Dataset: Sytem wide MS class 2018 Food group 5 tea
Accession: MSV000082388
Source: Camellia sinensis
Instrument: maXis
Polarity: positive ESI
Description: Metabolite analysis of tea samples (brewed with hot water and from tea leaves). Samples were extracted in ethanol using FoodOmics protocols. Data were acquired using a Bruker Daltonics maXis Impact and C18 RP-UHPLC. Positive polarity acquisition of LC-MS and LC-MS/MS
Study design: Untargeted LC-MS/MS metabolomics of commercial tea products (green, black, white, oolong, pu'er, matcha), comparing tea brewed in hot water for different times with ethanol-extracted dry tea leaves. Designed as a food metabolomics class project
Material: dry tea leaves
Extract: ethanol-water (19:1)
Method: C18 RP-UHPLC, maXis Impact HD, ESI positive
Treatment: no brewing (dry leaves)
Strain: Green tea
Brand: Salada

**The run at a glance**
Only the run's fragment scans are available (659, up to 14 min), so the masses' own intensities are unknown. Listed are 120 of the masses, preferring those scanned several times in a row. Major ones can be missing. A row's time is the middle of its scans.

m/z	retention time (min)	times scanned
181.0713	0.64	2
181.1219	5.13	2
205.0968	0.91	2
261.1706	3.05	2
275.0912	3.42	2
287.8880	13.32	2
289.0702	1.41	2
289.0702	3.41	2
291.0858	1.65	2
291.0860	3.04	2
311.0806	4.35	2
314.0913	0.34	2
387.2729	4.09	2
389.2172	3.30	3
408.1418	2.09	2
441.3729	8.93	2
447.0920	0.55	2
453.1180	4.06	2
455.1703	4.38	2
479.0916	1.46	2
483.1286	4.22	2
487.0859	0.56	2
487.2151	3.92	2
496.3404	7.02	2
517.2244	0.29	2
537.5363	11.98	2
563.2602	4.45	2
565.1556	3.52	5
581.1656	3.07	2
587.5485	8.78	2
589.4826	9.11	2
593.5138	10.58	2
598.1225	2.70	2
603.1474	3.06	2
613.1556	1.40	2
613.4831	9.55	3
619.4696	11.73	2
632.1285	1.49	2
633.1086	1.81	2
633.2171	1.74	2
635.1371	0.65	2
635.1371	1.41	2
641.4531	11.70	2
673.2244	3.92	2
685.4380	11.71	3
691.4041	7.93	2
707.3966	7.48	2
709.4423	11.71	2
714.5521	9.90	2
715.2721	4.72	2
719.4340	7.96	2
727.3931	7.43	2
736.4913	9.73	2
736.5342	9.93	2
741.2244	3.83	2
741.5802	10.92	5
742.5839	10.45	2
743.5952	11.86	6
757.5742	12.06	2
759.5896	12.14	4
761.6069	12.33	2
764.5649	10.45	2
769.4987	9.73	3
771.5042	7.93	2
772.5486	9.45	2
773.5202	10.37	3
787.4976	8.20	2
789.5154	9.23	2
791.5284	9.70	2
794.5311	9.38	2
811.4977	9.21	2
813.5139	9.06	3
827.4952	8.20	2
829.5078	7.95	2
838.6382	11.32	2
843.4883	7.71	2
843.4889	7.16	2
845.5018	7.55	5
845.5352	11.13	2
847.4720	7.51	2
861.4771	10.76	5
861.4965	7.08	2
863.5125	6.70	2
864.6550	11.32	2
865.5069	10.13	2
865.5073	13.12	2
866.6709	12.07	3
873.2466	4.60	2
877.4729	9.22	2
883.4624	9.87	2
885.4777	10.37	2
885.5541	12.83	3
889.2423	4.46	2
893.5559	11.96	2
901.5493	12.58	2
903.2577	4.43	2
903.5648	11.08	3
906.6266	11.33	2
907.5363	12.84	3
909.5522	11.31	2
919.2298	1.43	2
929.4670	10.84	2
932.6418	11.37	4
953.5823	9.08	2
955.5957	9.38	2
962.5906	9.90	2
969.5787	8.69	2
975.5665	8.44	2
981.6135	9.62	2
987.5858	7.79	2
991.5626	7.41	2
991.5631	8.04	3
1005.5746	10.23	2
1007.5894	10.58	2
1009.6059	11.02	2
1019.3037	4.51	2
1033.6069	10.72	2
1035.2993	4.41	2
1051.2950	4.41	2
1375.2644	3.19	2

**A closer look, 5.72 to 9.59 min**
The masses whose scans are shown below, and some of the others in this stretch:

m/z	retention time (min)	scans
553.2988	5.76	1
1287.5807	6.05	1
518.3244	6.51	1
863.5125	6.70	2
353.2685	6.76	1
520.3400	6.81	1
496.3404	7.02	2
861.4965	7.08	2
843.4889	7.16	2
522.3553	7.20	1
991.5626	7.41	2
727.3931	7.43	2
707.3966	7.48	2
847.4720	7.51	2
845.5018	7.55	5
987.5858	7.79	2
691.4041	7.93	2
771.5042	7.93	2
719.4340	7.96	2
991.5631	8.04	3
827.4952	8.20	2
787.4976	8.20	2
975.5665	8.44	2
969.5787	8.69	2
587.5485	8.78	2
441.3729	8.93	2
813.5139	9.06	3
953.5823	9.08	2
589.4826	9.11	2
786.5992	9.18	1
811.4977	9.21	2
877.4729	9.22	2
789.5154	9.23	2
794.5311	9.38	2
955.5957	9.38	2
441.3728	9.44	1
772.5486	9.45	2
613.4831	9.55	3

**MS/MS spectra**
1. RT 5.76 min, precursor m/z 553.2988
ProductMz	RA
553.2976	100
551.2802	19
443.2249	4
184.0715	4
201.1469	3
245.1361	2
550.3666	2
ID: Tentative formulas, best first: C29H45O10+, score 0.14.

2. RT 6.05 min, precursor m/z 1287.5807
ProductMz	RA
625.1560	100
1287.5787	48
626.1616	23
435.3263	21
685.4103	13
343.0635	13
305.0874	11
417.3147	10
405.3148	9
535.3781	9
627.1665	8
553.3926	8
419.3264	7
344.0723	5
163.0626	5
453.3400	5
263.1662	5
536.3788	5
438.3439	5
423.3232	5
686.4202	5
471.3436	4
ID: Best ion formula, uncertain: C63H92NaO26+. Another ion of the same compound would help confirm this. Some main peaks are unassigned, so the spectrum may be mixed.

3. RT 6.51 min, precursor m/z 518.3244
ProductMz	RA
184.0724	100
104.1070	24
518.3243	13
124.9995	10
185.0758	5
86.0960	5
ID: lysophosphatidylcholine; LPC 18:3; C26H48NO7P; [M+H]+.
Assigned peaks:
86.0960: C5H12N+
104.1070: C5H14NO+
124.9995: C2H6O4P+
184.0724: C5H15NO4P+
518.3243: precursor

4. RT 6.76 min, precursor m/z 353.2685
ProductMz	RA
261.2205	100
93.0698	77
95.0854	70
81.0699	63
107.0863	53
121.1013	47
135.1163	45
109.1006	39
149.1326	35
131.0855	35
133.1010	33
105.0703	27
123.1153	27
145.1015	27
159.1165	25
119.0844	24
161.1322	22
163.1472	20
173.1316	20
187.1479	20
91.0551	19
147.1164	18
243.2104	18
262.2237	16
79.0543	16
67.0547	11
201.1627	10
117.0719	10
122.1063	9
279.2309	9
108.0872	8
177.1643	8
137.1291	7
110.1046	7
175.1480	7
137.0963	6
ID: Tentatively the lipid MG 18:3 (C21H36O4, [M+H]+).
Assigned peaks:
67.0547: C5H7+
79.0543: C6H7+
81.0699: C6H9+
93.0698: C7H9+
95.0854: C7H11+
105.0703: C8H9+
107.0863: C8H11+
109.1006: C8H13+
119.0844: C9H11+
121.1013: C9H13+
123.1153: C9H15+
131.0855: C10H11+
133.1010: C10H13+
135.1163: C10H15+
137.0963: C9H13O+
145.1015: C11H13+
147.1164: C11H15+
149.1326: C11H17+
159.1165: C12H15+
161.1322: C12H17+
163.1472: C12H19+
173.1316: C13H17+
175.1480: C13H19+
177.1643: C13H21+
187.1479: C14H19+
243.2104: C18H27+
261.2205: C18H29O+
279.2309: C18H31O2+

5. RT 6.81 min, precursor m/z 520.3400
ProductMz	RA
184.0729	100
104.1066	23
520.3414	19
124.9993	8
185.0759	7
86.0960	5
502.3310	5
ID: lysophosphatidylcholine; LPC 18:2; C26H50NO7P; [M+H]+. Double-bond position and branching are not determined.
Assigned peaks:
86.0960: C5H12N+
104.1066: C5H14NO+
124.9993: C2H6O4P+
184.0729: C5H15NO4P+
502.3310: C26H49NO6P+
520.3414: precursor

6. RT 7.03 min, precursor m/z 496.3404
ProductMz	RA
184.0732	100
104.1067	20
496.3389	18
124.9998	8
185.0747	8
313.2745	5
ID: Lipid: LPC 16:0 (C24H50NO7P, [M+H]+).
Assigned peaks:
104.1067: C5H14NO+
124.9998: C2H6O4P+
184.0732: C5H15NO4P+
313.2745: C19H37O3+
496.3389: precursor

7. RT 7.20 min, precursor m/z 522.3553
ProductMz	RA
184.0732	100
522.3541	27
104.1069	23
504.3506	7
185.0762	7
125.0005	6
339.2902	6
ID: LPC 18:1, C26H52NO7P, [M+H]+; lysophosphatidylcholine by its class-specific fragments. The chain is known only by its carbons and double bonds.
Assigned peaks:
104.1069: C5H14NO+
125.0005: C2H6O4P+
184.0732: C5H15NO4P+
522.3541: precursor

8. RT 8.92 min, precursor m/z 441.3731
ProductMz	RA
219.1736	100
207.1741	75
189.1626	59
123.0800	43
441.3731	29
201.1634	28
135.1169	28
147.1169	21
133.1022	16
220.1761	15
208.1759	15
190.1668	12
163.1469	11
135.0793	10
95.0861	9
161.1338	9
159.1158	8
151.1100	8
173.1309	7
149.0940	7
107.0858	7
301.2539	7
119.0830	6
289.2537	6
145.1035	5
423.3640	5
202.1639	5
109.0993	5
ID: The ion is C30H49O2+.
Assigned peaks:
95.0861: C7H11+
107.0858: C8H11+
123.0800: C8H11O+
135.0793: C9H11O+
135.1169: C10H15+
147.1169: C11H15+
159.1158: C12H15+
163.1469: C12H19+
173.1309: C13H17+
189.1626: C14H21+
201.1634: C15H21+
207.1741: C14H23O+
219.1736: C15H23O+
289.2537: C20H33O+
441.3731: precursor

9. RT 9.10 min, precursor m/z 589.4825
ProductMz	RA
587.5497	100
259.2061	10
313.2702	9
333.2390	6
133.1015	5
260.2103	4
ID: Best ion formula, uncertain: C37H65O5+. Some main peaks are unassigned, so the spectrum may be mixed.

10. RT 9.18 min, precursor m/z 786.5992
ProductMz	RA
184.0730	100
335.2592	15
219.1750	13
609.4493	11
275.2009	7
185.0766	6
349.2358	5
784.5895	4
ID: Level 3: PC 36:2 | C44H84NO8P | [M+H]+.
Assigned peaks:
184.0730: C5H15NO4P+
219.1750: C15H23O+
275.2009: C18H27O2+
349.2358: C21H33O4+
609.4493: C32H66O8P+

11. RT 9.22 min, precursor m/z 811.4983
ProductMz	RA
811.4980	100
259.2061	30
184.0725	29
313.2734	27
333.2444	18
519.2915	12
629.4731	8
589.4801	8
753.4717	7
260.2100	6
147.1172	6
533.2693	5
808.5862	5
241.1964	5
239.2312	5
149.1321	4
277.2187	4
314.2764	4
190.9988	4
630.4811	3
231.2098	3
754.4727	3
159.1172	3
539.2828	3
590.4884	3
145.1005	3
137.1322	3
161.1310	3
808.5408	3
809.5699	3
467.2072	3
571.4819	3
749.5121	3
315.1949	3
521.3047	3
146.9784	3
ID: Fragments with one fitting formula: 159.1172 C12H15+, 149.1321 C11H17+, 147.1172 C11H15+, 145.1005 C11H13+, 137.1322 C10H17+.

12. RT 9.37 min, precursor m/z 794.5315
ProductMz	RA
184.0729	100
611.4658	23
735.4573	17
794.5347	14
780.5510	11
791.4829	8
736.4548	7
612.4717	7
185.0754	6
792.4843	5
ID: The ion is C42H78NNaO9P+. Class: Glycerophospholipids. Another ion of the same compound would help confirm this.
Assigned peaks:
735.4573: C39H69NaO9P+
736.4548: C38H68NNaO9P+
794.5347: precursor

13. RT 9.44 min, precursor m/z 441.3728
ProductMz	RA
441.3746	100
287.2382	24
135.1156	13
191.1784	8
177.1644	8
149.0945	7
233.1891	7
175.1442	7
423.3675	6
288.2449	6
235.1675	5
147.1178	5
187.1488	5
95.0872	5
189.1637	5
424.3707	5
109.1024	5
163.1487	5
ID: The ion is C30H49O2+. Class: Prenol lipids.
Assigned peaks:
135.1156: C10H15+
149.0945: C10H13O+
163.1487: C12H19+
177.1644: C13H21+
187.1488: C14H19+
189.1637: C14H21+
191.1784: C14H23+
233.1891: C16H25O+
235.1675: C15H23O2+
288.2449: C20H32O+•
424.3707: C30H48O+•
441.3746: precursor

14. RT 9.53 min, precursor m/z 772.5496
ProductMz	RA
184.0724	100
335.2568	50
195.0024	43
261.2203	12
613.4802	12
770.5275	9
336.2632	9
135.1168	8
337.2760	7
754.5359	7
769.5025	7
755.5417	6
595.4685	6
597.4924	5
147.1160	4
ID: Likely the lipid PC 34:3;O (C42H78NO9P, [M+H]+). This scan alone may not settle the call.
Assigned peaks:
135.1168: C10H15+
147.1160: C11H15+
184.0724: C5H15NO4P+
261.2203: C18H29O+
335.2568: C21H35O3+
336.2632: C17H39NO3P+
754.5359: C42H77NO8P+

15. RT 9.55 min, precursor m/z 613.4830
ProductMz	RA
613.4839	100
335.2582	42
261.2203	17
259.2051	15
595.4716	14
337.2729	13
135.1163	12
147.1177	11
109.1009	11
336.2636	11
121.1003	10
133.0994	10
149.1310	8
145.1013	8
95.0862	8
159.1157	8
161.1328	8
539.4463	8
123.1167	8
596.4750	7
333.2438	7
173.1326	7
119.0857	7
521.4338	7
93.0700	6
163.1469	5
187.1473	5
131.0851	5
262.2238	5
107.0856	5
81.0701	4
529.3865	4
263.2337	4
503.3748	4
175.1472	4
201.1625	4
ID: C39H65O5+; most likely C39H64O5 as [M+H]+. No structure assigned.
Assigned peaks:
81.0701: C6H9+
93.0700: C7H9+
95.0862: C7H11+
107.0856: C8H11+
109.1009: C8H13+
119.0857: C9H11+
121.1003: C9H13+
123.1167: C9H15+
131.0851: C10H11+
135.1163: C10H15+
145.1013: C11H13+
149.1310: C11H17+
159.1157: C12H15+
161.1328: C12H17+
163.1469: C12H19+
173.1326: C13H17+
175.1472: C13H19+
187.1473: C14H19+
201.1625: C15H21+
259.2051: C18H27O+
261.2203: C18H29O+
335.2582: C21H35O3+
337.2729: C21H37O3+
503.3748: C31H51O5+
521.4338: C36H57O2+
529.3865: C33H53O5+
539.4463: C36H59O3+
595.4716: C39H63O4+
596.4750: C39H64O4+•
613.4839: precursor

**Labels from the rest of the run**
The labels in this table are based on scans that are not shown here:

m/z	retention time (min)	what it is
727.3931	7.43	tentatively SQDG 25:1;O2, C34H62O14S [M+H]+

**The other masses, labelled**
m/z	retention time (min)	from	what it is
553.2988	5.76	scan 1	unknown
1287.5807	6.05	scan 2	tentatively C63H92NaO26+ (the spectrum may be mixed)
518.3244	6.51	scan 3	LPC 18:3, C26H48NO7P [M+H]+
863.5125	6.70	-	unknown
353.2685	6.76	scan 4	tentatively MG 18:3, C21H36O4 [M+H]+
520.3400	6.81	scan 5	LPC 18:2, C26H50NO7P [M+H]+
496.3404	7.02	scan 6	LPC 16:0, C24H50NO7P [M+H]+
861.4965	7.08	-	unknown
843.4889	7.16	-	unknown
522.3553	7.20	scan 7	LPC 18:1, C26H52NO7P [M+H]+
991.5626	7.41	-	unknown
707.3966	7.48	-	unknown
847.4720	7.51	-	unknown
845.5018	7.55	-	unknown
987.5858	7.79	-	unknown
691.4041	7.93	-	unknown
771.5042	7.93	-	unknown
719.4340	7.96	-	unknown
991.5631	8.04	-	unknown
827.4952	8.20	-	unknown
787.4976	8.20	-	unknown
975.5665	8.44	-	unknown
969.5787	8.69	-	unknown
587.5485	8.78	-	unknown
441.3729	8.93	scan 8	C30H49O2+
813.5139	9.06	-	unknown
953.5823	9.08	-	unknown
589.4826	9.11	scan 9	tentatively C37H65O5+ (the spectrum may be mixed)
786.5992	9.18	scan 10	PC 36:2, C44H84NO8P [M+H]+
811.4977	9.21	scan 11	unknown
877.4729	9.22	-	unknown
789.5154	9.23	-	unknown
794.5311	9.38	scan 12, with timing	probably [M+Na]+ of the molecule that gives 772.5486 (likely PC 34:3;O)
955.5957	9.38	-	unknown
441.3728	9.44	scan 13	C30H49O2+
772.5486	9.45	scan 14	likely PC 34:3;O, C42H78NO9P [M+H]+
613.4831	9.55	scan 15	probably C39H64O5 [M+H]+

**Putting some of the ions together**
- At 9.45 min, 2 masses probably come from one molecule, likely PC 34:3;O (C42H78NO9P): 772.5486 [M+H]+ and 794.5311 [M+Na]+.